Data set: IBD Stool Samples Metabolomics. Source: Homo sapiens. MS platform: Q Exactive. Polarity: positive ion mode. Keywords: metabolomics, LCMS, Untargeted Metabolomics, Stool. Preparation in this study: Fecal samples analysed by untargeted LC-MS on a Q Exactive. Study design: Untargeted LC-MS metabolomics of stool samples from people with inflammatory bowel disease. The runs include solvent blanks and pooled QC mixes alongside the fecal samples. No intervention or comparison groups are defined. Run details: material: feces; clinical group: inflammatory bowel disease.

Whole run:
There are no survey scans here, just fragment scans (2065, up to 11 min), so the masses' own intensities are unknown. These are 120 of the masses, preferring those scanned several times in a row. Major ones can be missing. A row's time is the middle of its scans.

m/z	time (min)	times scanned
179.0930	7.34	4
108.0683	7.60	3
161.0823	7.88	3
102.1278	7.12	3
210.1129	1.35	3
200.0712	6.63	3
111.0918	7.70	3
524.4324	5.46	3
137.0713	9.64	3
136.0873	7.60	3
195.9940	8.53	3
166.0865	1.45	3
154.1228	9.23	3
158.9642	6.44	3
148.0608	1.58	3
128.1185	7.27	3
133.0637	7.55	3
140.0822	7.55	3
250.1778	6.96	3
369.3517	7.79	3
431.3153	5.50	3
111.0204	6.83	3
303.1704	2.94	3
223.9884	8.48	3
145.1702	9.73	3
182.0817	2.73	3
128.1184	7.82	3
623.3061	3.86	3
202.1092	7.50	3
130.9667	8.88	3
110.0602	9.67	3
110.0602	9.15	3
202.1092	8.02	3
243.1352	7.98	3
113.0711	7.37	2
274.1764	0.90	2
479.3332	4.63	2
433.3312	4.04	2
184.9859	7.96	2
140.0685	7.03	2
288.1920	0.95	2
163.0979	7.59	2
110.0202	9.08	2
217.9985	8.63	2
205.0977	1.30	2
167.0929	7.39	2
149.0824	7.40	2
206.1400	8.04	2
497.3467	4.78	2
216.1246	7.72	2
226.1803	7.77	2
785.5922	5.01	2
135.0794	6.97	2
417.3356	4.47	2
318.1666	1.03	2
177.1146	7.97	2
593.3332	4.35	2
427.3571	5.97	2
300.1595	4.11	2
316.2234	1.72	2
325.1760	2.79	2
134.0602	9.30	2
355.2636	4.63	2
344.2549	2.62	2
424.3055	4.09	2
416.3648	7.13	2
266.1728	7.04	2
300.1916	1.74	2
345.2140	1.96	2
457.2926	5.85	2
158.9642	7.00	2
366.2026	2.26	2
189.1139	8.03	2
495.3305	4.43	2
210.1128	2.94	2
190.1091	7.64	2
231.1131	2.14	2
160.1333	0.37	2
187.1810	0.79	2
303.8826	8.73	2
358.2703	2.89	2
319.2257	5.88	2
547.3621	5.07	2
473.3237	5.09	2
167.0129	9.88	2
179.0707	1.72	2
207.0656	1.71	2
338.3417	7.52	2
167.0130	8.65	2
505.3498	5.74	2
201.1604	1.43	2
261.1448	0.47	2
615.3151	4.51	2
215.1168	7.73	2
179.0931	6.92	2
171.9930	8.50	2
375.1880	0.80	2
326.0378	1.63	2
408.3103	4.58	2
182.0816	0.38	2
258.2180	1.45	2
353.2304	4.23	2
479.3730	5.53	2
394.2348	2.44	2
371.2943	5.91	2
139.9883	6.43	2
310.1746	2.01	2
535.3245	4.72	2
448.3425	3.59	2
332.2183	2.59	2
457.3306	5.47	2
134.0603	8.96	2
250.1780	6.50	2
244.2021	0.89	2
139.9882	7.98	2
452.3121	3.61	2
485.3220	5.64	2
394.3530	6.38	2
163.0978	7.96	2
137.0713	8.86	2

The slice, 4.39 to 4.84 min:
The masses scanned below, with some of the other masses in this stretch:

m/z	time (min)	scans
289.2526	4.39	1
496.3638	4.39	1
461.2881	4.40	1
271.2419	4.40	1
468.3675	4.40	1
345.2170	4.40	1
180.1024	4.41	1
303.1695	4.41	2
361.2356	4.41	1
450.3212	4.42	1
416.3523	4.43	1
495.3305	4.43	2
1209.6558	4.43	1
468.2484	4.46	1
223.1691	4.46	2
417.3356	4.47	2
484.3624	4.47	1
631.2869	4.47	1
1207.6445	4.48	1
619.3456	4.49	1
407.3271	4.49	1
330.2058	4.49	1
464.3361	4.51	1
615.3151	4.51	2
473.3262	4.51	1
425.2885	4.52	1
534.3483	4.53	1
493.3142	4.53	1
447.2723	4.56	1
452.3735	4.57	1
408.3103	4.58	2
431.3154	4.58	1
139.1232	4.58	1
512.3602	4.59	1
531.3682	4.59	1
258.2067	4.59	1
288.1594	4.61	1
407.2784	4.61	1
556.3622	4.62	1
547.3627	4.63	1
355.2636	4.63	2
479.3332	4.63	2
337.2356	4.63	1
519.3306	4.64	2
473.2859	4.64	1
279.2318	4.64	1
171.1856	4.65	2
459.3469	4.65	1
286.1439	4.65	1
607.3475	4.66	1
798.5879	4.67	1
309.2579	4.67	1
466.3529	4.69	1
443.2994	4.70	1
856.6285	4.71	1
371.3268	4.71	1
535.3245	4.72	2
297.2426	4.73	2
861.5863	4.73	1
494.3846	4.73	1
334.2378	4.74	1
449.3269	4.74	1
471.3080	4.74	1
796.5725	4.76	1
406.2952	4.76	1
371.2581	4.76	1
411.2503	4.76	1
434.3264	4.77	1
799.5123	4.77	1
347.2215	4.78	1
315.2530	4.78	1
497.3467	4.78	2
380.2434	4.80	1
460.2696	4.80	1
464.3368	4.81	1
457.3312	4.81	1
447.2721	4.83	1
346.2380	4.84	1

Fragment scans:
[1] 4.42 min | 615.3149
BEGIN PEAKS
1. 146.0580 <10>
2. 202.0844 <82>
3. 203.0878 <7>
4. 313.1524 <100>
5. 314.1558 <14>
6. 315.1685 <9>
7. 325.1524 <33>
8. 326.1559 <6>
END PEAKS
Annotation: [M+Na]+ of C33H44N4O6, probably Urobilinogen, CCC1=C(C)C(Cc2[nH]c(Cc3[nH]c(CC4NC(=O)C(C)=C4CC)c(C)c3CCC(=O)O)c(CCC(=O)O)c2C)NC1=O. Confidence 0.73. Likely class: Tetrapyrroles and derivatives.
Possible structures for C33H44N4O6 [M+Na]+ (probability): Urobilinogen, CCC1=C(C)C(Cc2[nH]c(Cc3[nH]c(CC4NC(=O)C(C)=C4CC)c(C)c3CCC(=O)O)c(CCC(=O)O)c2C)NC1=O, p=0.73; CCC1=C(C)C(Cc2[nH]c(Cc3[nH]c(CC4NC(=O)C(CC)=C4C)c(C)c3CCC(=O)O)c(CCC(=O)O)c2C)NC1=O, p=0.08; none of these, p=0.19
Annotated peaks: 315.1685: C16H24N2NaO3+; 313.1524: C16H22N2NaO3+; 202.0844: C10H13NNaO2+; 146.0580: C7H9NNaO+

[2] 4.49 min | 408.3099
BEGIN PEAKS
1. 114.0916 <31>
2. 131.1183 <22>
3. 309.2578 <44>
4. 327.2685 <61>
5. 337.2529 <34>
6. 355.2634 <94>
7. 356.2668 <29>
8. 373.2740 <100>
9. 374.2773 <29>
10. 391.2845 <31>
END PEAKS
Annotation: The ion is C24H42NO4+. Confidence 1.00. Likely class: Steroids and steroid derivatives.
Annotated peaks: 391.2845: C24H39O4+ loss of NH3; 373.2740: C24H37O3+ loss of H2O + NH3; 355.2634: C24H35O2+ loss of 2 H2O + NH3; 337.2529: C24H33O+; 327.2685: C23H35O+; 309.2578: C23H33+

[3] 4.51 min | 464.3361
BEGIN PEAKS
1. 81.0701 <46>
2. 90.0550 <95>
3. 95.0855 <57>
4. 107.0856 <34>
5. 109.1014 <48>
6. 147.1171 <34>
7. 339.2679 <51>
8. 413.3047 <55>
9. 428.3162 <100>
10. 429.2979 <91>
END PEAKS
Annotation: [M+H]+ of C27H45NO5; a weak lead is Ala-DCA, CC(NC(=O)CCC(C)C1CCC2C3CCC4CC(O)CCC4(C)C3CC(O)C12C)C(=O)O or something close to it. Confidence 0.67. Likely class: Steroids and steroid derivatives.
Annotated peaks: 428.3162: C27H42NO3+ loss of 2 H2O; 339.2679: C24H35O+; 147.1171: C11H15+; 109.1014: C8H13+; 107.0856: C8H11+; 95.0855: C7H11+; 90.0550: C3H8NO2+; 81.0701: C6H9+

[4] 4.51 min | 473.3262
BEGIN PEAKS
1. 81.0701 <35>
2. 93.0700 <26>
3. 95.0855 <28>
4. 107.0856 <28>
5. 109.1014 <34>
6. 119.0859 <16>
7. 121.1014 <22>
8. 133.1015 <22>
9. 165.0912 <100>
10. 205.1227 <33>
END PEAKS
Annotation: The ion is C29H45O5+. Confidence 1.00. Likely class: Prenol lipids.
Possible structures for C29H44O5 [M+H]+ (probability): COc1cc(C)c(OC)c(CC=C(C)CC(O)C=C(C)CCCC(C)C(=O)CC2OC2(C)C)c1, p=0.05; COc1cc(C)c(OC)c(CC=C(C)CC(=O)C=C(C)CCCC(C)C(=O)CCC(C)(C)O)c1, p=0.04; COc1cc(C)c(OC)c(CC=C(C)CC(O)C=C(C)CCC=C(C)C2CC(O)C(C)(C)O2)c1, p=0.04; COc1cc(C)c(OC)c(CC=C(C)CC(=O)CC2(C)CCCC2(C)C(=O)CCC(C)(C)O)c1, p=0.03; COc1cc(C)c(OC)c(CC=C(C)CC(=O)C=C(C)CCC=C(C)CCC(O)C(C)(C)O)c1, p=0.03; none of these, p=0.81
Annotated peaks: 205.1227: C13H17O2+; 165.0912: C10H13O2+; 133.1015: C10H13+; 121.1014: C9H13+; 119.0859: C9H11+; 109.1014: C8H13+; 107.0856: C8H11+; 95.0855: C7H11+; 93.0700: C7H9+; 81.0701: C6H9+

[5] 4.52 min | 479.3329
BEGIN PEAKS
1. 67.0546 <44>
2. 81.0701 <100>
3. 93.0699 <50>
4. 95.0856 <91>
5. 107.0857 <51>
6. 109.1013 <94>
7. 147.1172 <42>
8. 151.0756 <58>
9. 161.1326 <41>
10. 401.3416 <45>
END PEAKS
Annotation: Candidate ion formulas, none certain: C23H47N2O8+ 0.51. If C23H47N2O8+: fragments: 161.1326 C12H17+, 151.0756 C9H11O2+, 147.1172 C11H15+, 109.1013 C8H13+, 107.0857 C8H11+, 95.0856 C7H11+, 93.0699 C7H9+, 81.0701 C6H9+, 67.0546 C5H7+.

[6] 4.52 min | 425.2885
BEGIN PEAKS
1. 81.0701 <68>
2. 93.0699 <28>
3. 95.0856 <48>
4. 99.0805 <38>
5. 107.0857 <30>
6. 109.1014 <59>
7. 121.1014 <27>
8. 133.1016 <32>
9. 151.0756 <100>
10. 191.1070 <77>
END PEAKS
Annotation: Tentative composition C24H41O6+. A better scan would help confirm this. Confidence 0.68.
Annotated peaks: 191.1070: C12H15O2+; 151.0756: C9H11O2+; 133.1016: C10H13+; 121.1014: C9H13+; 109.1014: C8H13+; 107.0857: C8H11+; 99.0805: C6H11O+; 95.0856: C7H11+; 93.0699: C7H9+; 81.0701: C6H9+

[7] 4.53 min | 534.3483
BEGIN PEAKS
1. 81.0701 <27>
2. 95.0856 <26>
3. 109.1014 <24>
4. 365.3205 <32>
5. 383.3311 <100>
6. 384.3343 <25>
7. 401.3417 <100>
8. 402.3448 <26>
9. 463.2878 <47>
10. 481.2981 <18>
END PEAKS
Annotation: Likely formula C27H48O7S ([M+NH4]+, ion C27H52NO7S+). Confidence 0.97. Likely class: Steroids and steroid derivatives.
Possible structures for C27H48O7S [M+NH4]+ (probability): CC(CCCC(C)C1CCC2C3C(O)CC4CC(O)CCC4(C)C3CC(O)C12C)COS(=O)(=O)O (in silico), p=0.13; none of these, p=0.87
Annotated peaks: 481.2981: C27H45O5S+ loss of 2 H2O + NH3; 463.2878: C27H43O4S+; 109.1014: C8H13+; 95.0856: C7H11+; 81.0701: C6H9+

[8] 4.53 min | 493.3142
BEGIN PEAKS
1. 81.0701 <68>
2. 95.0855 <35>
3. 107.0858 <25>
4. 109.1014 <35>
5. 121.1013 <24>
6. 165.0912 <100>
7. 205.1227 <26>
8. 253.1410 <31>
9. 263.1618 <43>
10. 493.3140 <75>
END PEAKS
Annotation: Candidate ion formulas, none certain: C26H46NaO7+ 0.27. Low-mass fragments fit 121.1013 C9H13+, 109.1014 C8H13+, 107.0858 C8H11+, 95.0855 C7H11+, 81.0701 C6H9+.

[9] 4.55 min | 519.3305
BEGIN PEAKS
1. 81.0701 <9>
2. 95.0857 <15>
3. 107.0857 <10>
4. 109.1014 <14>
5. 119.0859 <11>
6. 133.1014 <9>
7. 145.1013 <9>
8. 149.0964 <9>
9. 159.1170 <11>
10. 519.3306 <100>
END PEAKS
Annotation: Tentative composition C30H47O7+. A better scan would help confirm this. Confidence 0.80.
Possible structures for C30H46O7 [M+H]+ (probability): Cucurbitacin F, CC(C)(O)C=CC(=O)C(C)(O)C1C(O)CC2(C)C3CC=C4C(CC(O)C(O)C4(C)C)C3(C)C(=O)CC12C, p=0.33; none of these, p=0.67
Annotated peaks: 519.3306: C30H47O7+ (precursor); 159.1170: C12H15+; 149.0964: C10H13O+; 145.1013: C11H13+; 133.1014: C10H13+; 119.0859: C9H11+; 109.1014: C8H13+; 107.0857: C8H11+; 95.0857: C7H11+; 81.0701: C6H9+

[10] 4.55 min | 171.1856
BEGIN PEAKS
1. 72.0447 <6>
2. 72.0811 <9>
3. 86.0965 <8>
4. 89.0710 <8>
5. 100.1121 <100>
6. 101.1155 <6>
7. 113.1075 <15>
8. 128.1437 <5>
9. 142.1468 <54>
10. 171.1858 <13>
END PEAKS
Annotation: Likely formula C10H22N2 ([M+H]+, ion C10H23N2+). Confidence 0.89.
Possible structures for C10H22N2 [M+H]+ (probability): N,N,N',N'-tetraethylethene-1,2-diamine, CCN(C=CN(CC)CC)CC, p=0.17; none of these, p=0.83
Annotated peaks: 171.1858: C10H23N2+ (precursor); 128.1437: C8H18N+ loss of C2H5N; 113.1075: C6H13N2+ loss of C4H10; 100.1121: C6H14N+ loss of C4H9N; 86.0965: C5H12N+ loss of C5H11N; 72.0811: C4H10N+ loss of C6H13N

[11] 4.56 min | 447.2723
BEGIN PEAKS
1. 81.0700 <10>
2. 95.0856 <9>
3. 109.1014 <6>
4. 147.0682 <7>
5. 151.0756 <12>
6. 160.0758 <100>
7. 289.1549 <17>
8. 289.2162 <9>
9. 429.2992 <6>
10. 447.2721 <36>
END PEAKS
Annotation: The ion is C24H40NaO6+. A better scan would help confirm this. Much of the strong signal is not assigned to this ion.

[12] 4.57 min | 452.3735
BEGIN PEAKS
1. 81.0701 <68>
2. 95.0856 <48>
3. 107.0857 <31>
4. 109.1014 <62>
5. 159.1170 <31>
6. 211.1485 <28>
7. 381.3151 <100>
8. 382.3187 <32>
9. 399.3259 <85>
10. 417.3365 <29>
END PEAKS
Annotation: Likely formula C27H46O4 ([M+NH4]+, ion C27H50NO4+). Confidence 0.94. Likely class: Steroids and steroid derivatives.
Possible structures for C27H46O4 [M+NH4]+ (probability): 3alpha,7alpha,12alpha-trihydroxy-5beta-cholestan-26-al, CC(C=O)CCCC(C)C1CCC2C3C(O)CC4CC(O)CCC4(C)C3CC(O)C12C, p=0.12; 5-Cholestene-3beta,7alpha,12alpha,25-tetrol, CC(CCCC(C)(C)O)C1CCC2C3C(O)C=C4CC(O)CCC4(C)C3CC(O)C12C, p=0.04; CC(CCC(O)C(C)(C)O)C1CCC2C3C(O)CC4CC(=O)CCC4(C)C3CCC12C, p=0.03; none of these, p=0.81
Annotated peaks: 417.3365: C27H45O3+ loss of H2O + NH3; 399.3259: C27H43O2+ loss of 2 H2O + NH3; 381.3151: C27H41O+; 211.1485: C16H19+; 159.1170: C12H15+; 109.1014: C8H13+; 107.0857: C8H11+; 95.0856: C7H11+; 81.0701: C6H9+

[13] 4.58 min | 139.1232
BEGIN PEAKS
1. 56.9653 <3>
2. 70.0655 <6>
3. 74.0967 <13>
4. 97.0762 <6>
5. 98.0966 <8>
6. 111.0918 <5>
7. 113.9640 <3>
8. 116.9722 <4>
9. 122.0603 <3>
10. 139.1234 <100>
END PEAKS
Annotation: Tentative composition C8H15N2+. A better scan would help confirm this. Confidence 0.87.
Annotated peaks: 139.1234: C8H15N2+ (precursor); 111.0918: C6H11N2+ loss of C2H4; 98.0966: C6H12N+ loss of C2H3N; 97.0762: C5H9N2+ loss of C3H6; 74.0967: C4H12N+ loss of C4H3N; 70.0655: C4H8N+ loss of C4H7N

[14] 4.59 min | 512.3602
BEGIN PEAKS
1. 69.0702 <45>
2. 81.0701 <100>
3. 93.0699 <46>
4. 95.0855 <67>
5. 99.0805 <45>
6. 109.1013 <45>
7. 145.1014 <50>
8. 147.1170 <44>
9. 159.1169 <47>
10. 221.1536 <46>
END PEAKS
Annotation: Likely formula C28H46O7 ([M+NH4]+, ion C28H50NO7+). Confidence 0.91.
Possible structures for C28H46O7 [M+NH4]+ (probability): Pladienolide A, CCC(O)C(C)C1OC1CC(C)C=CC=C(C)C1OC(=O)CC(O)CCC(C)(O)C(O)C=CC1C, p=0.11; CCC(O)C(C)C1OC1CC(C)C=CC=CC1OC(=O)C(C)C(O)CCC(C)(O)C(O)C=CC1C, p=0.11; CC=CCCC(O)C1CCC(C(O)CCCCCC(=O)CCCCC2CC(CC(C)=O)C(=O)O2)O1, p=0.05; none of these, p=0.73
Annotated peaks: 221.1536: C14H21O2+; 159.1169: C12H15+; 147.1170: C11H15+; 145.1014: C11H13+; 109.1013: C8H13+; 99.0805: C6H11O+; 95.0855: C7H11+; 93.0699: C7H9+; 81.0701: C6H9+; 69.0702: C5H9+

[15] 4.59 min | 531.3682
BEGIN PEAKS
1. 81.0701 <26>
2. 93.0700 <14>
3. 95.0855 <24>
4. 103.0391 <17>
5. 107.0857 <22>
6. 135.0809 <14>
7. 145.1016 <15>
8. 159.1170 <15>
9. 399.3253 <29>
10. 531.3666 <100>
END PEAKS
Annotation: The ion is C32H51O6+. Confidence 0.95.
Annotated peaks: 531.3666: C32H51O6+ (precursor); 399.3253: C27H43O2+ loss of C5H8O4; 159.1170: C12H15+; 145.1016: C11H13+; 135.0809: C9H11O+; 107.0857: C8H11+; 103.0391: C4H7O3+; 95.0855: C7H11+; 93.0700: C7H9+; 81.0701: C6H9+

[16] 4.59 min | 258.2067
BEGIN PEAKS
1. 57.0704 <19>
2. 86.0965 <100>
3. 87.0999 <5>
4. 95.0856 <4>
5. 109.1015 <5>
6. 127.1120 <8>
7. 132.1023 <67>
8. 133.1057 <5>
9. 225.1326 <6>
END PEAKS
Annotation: Likely formula C14H27NO3 ([M+H]+, ion C14H28NO3+). Confidence 0.96.
Possible structures for C14H27NO3 [M+H]+ (probability): Leu-C8:0, CCCCCCCC(=O)NC(CC(C)C)C(=O)O, p=0.14; 3-methyl-2-(octanoylamino)pentanoic acid, CCCCCCCC(=O)NC(C(=O)O)C(C)CC (in silico), p=0.06; none of these, p=0.80
Annotated peaks: 132.1023: C6H14NO2+ loss of C8H14O; 127.1120: C8H15O+ loss of C6H13NO2; 109.1015: C8H13+ loss of C6H15NO3; 95.0856: C7H11+ loss of C7H17NO3; 86.0965: C5H12N+ loss of C9H16O3; 57.0704: C4H9+

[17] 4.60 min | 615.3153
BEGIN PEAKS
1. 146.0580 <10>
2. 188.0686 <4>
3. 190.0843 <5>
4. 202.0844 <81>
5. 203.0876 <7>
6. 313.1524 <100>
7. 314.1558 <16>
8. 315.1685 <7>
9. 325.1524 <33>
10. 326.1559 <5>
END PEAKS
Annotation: [M+Na]+ of C33H44N4O6, probably Urobilinogen, CCC1=C(C)C(Cc2[nH]c(Cc3[nH]c(CC4NC(=O)C(C)=C4CC)c(C)c3CCC(=O)O)c(CCC(=O)O)c2C)NC1=O. Confidence 0.73. Likely class: Tetrapyrroles and derivatives.
Possible structures for C33H44N4O6 [M+Na]+ (probability): Urobilinogen, CCC1=C(C)C(Cc2[nH]c(Cc3[nH]c(CC4NC(=O)C(C)=C4CC)c(C)c3CCC(=O)O)c(CCC(=O)O)c2C)NC1=O, p=0.73; CCC1=C(C)C(Cc2[nH]c(Cc3[nH]c(CC4NC(=O)C(CC)=C4C)c(C)c3CCC(=O)O)c(CCC(=O)O)c2C)NC1=O, p=0.08; none of these, p=0.19
Annotated peaks: 315.1685: C16H24N2NaO3+; 313.1524: C16H22N2NaO3+; 202.0844: C10H13NNaO2+; 190.0843: C9H13NNaO2+; 188.0686: C9H11NNaO2+; 146.0580: C7H9NNaO+

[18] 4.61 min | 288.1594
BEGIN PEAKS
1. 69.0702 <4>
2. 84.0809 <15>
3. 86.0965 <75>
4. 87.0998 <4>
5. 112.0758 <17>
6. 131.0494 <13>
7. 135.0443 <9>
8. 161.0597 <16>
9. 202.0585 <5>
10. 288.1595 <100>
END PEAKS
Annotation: [M+H]+ of C17H21NO3; a weak lead is Piperanine, O=C(C=CCCc1ccc2c(c1)OCO2)N1CCCCC1 or something close to it. Confidence 0.62. Likely class: Benzodioxoles.
Annotated peaks: 288.1595: C17H22NO3+ (precursor); 161.0597: C10H9O2+ loss of C7H13NO; 135.0443: C8H7O2+ loss of C9H15NO; 131.0494: C9H7O+ loss of C8H15NO2; 112.0758: C6H10NO+ loss of C11H12O2; 86.0965: C5H12N+; 84.0809: C5H10N+; 69.0702: C5H9+

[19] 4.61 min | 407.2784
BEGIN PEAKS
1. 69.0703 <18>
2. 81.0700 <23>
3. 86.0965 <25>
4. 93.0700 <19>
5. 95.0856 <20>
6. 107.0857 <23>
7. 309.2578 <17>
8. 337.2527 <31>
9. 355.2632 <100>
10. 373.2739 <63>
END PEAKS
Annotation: Low-mass fragments fit 107.0857 C8H11+, 95.0856 C7H11+, 93.0700 C7H9+, 86.0965 C5H12N+, 81.0700 C6H9+, 69.0703 C5H9+. Possible markers: 86.0965 (leucine or isoleucine immonium).

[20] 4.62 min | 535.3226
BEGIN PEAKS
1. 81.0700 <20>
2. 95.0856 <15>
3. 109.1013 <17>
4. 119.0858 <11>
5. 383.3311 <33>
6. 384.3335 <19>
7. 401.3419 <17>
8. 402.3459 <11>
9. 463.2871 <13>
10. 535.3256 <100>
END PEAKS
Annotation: Low-mass fragments fit 119.0858 C9H11+, 109.1013 C8H13+, 95.0856 C7H11+, 81.0700 C6H9+.

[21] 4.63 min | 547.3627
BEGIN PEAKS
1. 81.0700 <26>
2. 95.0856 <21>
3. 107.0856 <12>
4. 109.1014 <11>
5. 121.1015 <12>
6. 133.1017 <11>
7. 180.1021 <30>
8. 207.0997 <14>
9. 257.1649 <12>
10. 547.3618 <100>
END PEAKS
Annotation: Tentative composition C32H51O7+. Confidence 0.57.
Annotated peaks: 547.3618: C32H51O7+ (precursor); 133.1017: C10H13+; 121.1015: C9H13+; 109.1014: C8H13+; 107.0856: C8H11+; 95.0856: C7H11+; 81.0700: C6H9+

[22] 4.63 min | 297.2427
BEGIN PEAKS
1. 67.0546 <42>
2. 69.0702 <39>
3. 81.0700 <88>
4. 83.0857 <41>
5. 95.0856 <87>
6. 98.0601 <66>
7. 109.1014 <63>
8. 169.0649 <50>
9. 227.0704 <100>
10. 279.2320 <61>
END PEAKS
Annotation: The ion is C18H33O3+. Confidence 0.99.
Annotated peaks: 279.2320: C18H31O2+ loss of H2O; 109.1014: C8H13+ loss of C10H20O3; 95.0856: C7H11+; 83.0857: C6H11+; 81.0700: C6H9+; 69.0702: C5H9+; 67.0546: C5H7+

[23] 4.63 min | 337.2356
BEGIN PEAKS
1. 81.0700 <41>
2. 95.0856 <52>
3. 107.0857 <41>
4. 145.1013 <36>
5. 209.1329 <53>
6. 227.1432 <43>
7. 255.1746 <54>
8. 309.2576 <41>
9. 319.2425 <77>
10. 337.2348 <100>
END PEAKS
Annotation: Tentative composition C18H34NaO4+. Another ion of the same compound would help confirm this. Confidence 0.69.
Annotated peaks: 337.2348: C18H34NaO4+ (precursor); 145.1013: C11H13+; 107.0857: C8H11+; 95.0856: C7H11+; 81.0700: C6H9+

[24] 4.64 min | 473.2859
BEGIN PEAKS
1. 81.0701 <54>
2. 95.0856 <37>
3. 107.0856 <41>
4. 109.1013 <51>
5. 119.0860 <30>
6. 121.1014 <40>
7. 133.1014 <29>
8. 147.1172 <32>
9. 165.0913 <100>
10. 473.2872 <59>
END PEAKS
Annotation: Candidate ion formulas, none certain: C23H41N2O8+ 0.65. If C23H41N2O8+: peaks explained: 165.0913 C10H13O2+, 147.1172 C11H15+, 133.1014 C10H13+, 121.1014 C9H13+, 119.0860 C9H11+, 109.1013 C8H13+, 107.0856 C8H11+, 95.0856 C7H11+, 81.0701 C6H9+.

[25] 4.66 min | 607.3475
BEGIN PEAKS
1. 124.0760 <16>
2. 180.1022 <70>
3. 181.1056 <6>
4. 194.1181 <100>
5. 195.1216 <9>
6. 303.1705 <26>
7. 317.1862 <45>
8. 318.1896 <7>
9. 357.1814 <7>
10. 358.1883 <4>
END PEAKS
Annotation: Likely formula C34H46N4O6 ([M+H]+, ion C34H47N4O6+). Confidence 0.96.
Annotated peaks: 357.1814: C20H25N2O4+; 317.1862: C18H25N2O3+; 303.1705: C17H23N2O3+; 194.1181: C11H16NO2+; 180.1022: C10H14NO2+; 124.0760: C7H10NO+

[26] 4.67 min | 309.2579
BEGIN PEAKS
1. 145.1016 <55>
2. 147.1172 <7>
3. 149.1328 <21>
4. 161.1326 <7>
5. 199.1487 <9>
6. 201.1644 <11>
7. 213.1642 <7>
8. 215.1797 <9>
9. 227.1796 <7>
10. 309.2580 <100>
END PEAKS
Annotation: Tentative composition C23H33+. This spectrum alone may not be enough to confirm it. Confidence 0.52.
Annotated peaks: 309.2580: C23H33+ (precursor); 227.1796: C17H23+ loss of C6H10; 215.1797: C16H23+ loss of C7H10; 213.1642: C16H21+ loss of C7H12; 201.1644: C15H21+ loss of C8H12; 199.1487: C15H19+ loss of C8H14; 161.1326: C12H17+ loss of C11H16; 149.1328: C11H17+ loss of C12H16; 147.1172: C11H15+ loss of C12H18; 145.1016: C11H13+ loss of C12H20

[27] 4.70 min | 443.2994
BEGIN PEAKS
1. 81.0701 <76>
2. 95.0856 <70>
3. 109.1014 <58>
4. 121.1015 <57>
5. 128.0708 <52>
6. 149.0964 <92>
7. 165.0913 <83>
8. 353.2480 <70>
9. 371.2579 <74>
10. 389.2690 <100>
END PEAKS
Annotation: Losses from the precursor: 3 H2O to 389.2690. Low-mass fragments fit 149.0964 C10H13O+, 128.0708 C6H10NO2+, 121.1015 C9H13+, 109.1014 C8H13+, 95.0856 C7H11+, 81.0701 C6H9+.

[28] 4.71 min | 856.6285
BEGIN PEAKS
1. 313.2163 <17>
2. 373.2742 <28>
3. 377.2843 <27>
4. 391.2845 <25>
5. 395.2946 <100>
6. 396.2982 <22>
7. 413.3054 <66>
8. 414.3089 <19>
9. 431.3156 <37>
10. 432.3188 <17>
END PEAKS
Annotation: No annotation.

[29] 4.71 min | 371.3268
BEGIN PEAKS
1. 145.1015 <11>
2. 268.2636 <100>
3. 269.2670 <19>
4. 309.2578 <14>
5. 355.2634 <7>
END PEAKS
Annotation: The ion is C21H43N2O3+. Confidence 0.99.
Annotated peaks: 268.2636: C17H34NO+ loss of C4H9NO2; 145.1015: C11H13+

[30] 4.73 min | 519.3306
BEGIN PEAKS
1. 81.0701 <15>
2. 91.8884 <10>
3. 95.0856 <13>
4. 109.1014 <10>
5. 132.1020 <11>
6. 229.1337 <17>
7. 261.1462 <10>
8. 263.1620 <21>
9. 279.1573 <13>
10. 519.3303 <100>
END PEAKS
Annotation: Low-mass fragments fit 132.1020 C6H14NO2+, 109.1014 C8H13+, 95.0856 C7H11+, 81.0701 C6H9+.

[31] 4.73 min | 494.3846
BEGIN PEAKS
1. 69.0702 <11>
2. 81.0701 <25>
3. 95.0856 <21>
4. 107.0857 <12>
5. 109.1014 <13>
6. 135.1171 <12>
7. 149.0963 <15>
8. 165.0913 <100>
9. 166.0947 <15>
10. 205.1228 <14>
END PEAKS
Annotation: Tentative composition C29H52NO5+. A better scan would help confirm this. Confidence 0.79.
Annotated peaks: 205.1228: C13H17O2+; 165.0913: C10H13O2+; 149.0963: C10H13O+; 135.1171: C10H15+; 109.1014: C8H13+; 107.0857: C8H11+; 95.0856: C7H11+; 81.0701: C6H9+; 69.0702: C5H9+

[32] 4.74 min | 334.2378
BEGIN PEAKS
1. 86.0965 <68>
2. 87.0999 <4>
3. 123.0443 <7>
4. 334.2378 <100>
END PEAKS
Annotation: Likely formula C20H31NO3 ([M+H]+, ion C20H32NO3+). Confidence 0.95. Likely class: Piperidines.
Possible structures for C20H31NO3 [M+H]+ (probability): O=C(CCCCCCCCc1ccc(O)c(O)c1)N1CCCCC1 (in silico), p=0.22; none of these, p=0.78
Annotated peaks: 334.2378: C20H32NO3+ (precursor); 123.0443: C7H7O2+; 86.0965: C5H12N+

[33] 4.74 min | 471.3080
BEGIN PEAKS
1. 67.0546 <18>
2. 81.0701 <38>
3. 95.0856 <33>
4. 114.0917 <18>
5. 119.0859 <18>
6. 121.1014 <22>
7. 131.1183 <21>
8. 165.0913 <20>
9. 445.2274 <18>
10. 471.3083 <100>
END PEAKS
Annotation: The ion is C27H44NaO5+. Confidence 0.92. Likely class: Steroids and steroid derivatives. Another ion of the same compound would help confirm this.
Annotated peaks: 471.3083: C27H44NaO5+ (precursor); 165.0913: C10H13O2+; 121.1014: C9H13+; 119.0859: C9H11+; 95.0856: C7H11+; 81.0701: C6H9+; 67.0546: C5H7+

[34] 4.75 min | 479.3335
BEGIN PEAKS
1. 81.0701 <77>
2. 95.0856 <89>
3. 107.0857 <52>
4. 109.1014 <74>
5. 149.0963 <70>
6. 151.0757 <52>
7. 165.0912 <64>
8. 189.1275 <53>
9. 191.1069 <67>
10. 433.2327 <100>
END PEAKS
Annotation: Low-mass fragments fit 151.0757 C9H11O2+, 149.0963 C10H13O+, 109.1014 C8H13+, 107.0857 C8H11+, 95.0856 C7H11+, 81.0701 C6H9+.

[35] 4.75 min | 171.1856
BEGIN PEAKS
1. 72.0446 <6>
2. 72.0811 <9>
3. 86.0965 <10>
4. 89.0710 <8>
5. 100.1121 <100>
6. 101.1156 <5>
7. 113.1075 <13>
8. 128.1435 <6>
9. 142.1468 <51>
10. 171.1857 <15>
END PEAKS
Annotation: Likely formula C10H22N2 ([M+H]+, ion C10H23N2+). Confidence 0.89.
Possible structures for C10H22N2 [M+H]+ (probability): N,N,N',N'-tetraethylethene-1,2-diamine, CCN(C=CN(CC)CC)CC, p=0.17; none of these, p=0.83
Annotated peaks: 171.1857: C10H23N2+ (precursor); 128.1435: C8H18N+ loss of C2H5N; 113.1075: C6H13N2+ loss of C4H10; 100.1121: C6H14N+ loss of C4H9N; 86.0965: C5H12N+ loss of C5H11N; 72.0811: C4H10N+ loss of C6H13N

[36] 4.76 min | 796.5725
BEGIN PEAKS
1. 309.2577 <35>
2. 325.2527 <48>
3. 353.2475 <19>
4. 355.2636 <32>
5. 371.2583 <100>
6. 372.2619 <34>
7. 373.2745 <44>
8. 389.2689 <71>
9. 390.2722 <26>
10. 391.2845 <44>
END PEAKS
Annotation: Tentative composition C48H78NO8+. Confidence 0.61.
Possible structures for C48H74O8 [M+NH4]+ (probability): CC(CCC(=O)O)C1CCC2C3CCC4CC(OC(=O)CCC(C)C5CCC6C7C(O)CC8CC(O)CCC8(C)C7CC(=O)C56C)CCC4(C)C3CC(=O)C12C (in silico), p=0.13; none of these, p=0.87
Annotated peaks: 391.2845: C24H39O4+; 389.2689: C24H37O4+; 373.2745: C24H37O3+; 371.2583: C24H35O3+; 355.2636: C24H35O2+; 353.2475: C24H33O2+; 325.2527: C23H33O+; 309.2577: C23H33+

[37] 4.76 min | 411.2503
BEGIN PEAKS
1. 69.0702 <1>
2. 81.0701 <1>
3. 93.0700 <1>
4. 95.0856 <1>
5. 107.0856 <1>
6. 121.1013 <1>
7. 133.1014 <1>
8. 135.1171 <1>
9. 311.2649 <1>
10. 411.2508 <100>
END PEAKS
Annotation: Likely formula C24H36O4 ([M+Na]+, ion C24H36NaO4+). Confidence 0.71.
Annotated peaks: 411.2508: C24H36NaO4+ (precursor); 135.1171: C10H15+; 133.1014: C10H13+; 121.1013: C9H13+; 107.0856: C8H11+; 95.0856: C7H11+; 93.0700: C7H9+; 81.0701: C6H9+; 69.0702: C5H9+

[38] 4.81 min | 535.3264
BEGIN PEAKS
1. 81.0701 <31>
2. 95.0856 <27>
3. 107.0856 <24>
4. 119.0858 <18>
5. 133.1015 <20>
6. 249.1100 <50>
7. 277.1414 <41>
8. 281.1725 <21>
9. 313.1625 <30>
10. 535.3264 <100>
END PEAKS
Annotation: Tentative composition C30H47O8+. Confidence 0.53.
Annotated peaks: 535.3264: C30H47O8+ (precursor); 133.1015: C10H13+; 119.0858: C9H11+; 107.0856: C8H11+; 95.0856: C7H11+; 81.0701: C6H9+

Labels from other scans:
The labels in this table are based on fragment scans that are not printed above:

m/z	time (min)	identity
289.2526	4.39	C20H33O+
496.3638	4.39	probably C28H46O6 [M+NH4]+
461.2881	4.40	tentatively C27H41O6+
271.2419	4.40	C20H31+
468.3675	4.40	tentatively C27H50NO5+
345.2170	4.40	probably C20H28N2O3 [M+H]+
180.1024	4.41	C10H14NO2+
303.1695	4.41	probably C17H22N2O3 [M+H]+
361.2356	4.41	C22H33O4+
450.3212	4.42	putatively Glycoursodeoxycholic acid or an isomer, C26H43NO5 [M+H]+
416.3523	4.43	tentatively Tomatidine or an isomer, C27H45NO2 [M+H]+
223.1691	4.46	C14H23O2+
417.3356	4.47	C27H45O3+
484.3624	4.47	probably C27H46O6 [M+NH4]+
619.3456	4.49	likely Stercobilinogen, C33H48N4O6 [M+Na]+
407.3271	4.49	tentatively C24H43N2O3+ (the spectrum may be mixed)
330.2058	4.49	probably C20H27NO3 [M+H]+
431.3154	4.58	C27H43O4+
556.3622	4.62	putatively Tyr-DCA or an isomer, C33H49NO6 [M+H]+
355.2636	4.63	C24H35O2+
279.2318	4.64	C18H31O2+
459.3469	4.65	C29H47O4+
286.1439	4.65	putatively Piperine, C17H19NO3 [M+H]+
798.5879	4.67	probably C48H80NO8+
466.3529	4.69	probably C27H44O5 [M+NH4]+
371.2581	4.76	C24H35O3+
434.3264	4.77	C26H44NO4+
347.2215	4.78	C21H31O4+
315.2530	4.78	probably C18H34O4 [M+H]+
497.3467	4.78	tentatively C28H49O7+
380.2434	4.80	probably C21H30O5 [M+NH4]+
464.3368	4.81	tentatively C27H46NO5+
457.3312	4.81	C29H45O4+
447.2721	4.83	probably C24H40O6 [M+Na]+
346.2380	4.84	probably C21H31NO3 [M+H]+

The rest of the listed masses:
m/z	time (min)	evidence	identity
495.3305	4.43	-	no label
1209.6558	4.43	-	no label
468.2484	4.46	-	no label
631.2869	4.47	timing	probably [M+K]+ of the molecule that gives 615.3151 (likely Urobilinogen)
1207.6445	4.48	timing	probably [2M+Na]+ of the molecule that gives 615.3151 (likely Urobilinogen)
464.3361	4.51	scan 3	tentatively Ala-DCA or an isomer, C27H45NO5 [M+H]+
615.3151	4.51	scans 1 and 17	likely Urobilinogen, C33H44N4O6 [M+Na]+
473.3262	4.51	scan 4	C29H45O5+
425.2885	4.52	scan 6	tentatively C24H41O6+
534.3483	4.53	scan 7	probably C27H48O7S [M+NH4]+
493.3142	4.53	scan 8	no label
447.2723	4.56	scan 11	probably C24H40NaO6+ (the spectrum may be mixed)
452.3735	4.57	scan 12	probably C27H46O4 [M+NH4]+
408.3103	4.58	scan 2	C24H42NO4+
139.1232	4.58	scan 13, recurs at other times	tentatively C8H15N2+ (perhaps background, or a peak's tail)
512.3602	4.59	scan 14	probably C28H46O7 [M+NH4]+
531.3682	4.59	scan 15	C32H51O6+
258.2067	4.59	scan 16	probably C14H27NO3 [M+H]+
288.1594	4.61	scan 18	tentatively Piperanine or an isomer, C17H21NO3 [M+H]+
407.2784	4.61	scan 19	no label
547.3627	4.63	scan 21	tentatively C32H51O7+
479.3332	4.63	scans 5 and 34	no label
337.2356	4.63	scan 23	tentatively C18H34NaO4+
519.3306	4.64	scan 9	tentatively C30H47O7+
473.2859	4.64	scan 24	no label
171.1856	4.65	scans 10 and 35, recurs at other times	probably C10H22N2 [M+H]+ (perhaps background, or a peak's tail)
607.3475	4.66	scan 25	probably C34H46N4O6 [M+H]+
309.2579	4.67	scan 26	tentatively C23H33+
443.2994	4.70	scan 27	no label
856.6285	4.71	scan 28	no label
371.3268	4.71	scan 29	C21H43N2O3+
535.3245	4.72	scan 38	tentatively C30H47O8+
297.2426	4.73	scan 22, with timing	probably [M+H-H2O]+ of the molecule that gives 315.2530 (C18H34O4)
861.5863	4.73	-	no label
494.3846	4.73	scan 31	tentatively C29H52NO5+
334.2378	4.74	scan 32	probably C20H31NO3 [M+H]+
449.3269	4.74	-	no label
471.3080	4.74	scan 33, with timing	probably [M+Na]+ of the molecule that gives 466.3529 (C27H44O5)
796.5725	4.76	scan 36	tentatively C48H78NO8+
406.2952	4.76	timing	probably [M+NH4]+ of the molecule that gives 411.2503 (C24H36O4)
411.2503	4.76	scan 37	probably C24H36O4 [M+Na]+
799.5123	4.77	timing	probably [2M+Na]+ of the molecule that gives 411.2503 (C24H36O4)
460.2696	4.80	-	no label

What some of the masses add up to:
- At 4.51 min, 3 masses probably come from one molecule, likely Urobilinogen (C33H44N4O6): 615.3151 [M+Na]+, 631.2869 [M+K]+ and 1207.6445 [2M+Na]+.
- At 4.69 min, 2 masses probably come from one molecule, C27H44O5: 466.3529 [M+NH4]+ and 471.3080 [M+Na]+.
- At 4.76 min, 3 masses probably come from one molecule, C24H36O4: 411.2503 [M+Na]+, 406.2952 [M+NH4]+ and 799.5123 [2M+Na]+.
- At 4.78 min, 2 masses probably come from one molecule, C18H34O4: 315.2530 [M+H]+ and 297.2426 [M+H-H2O]+.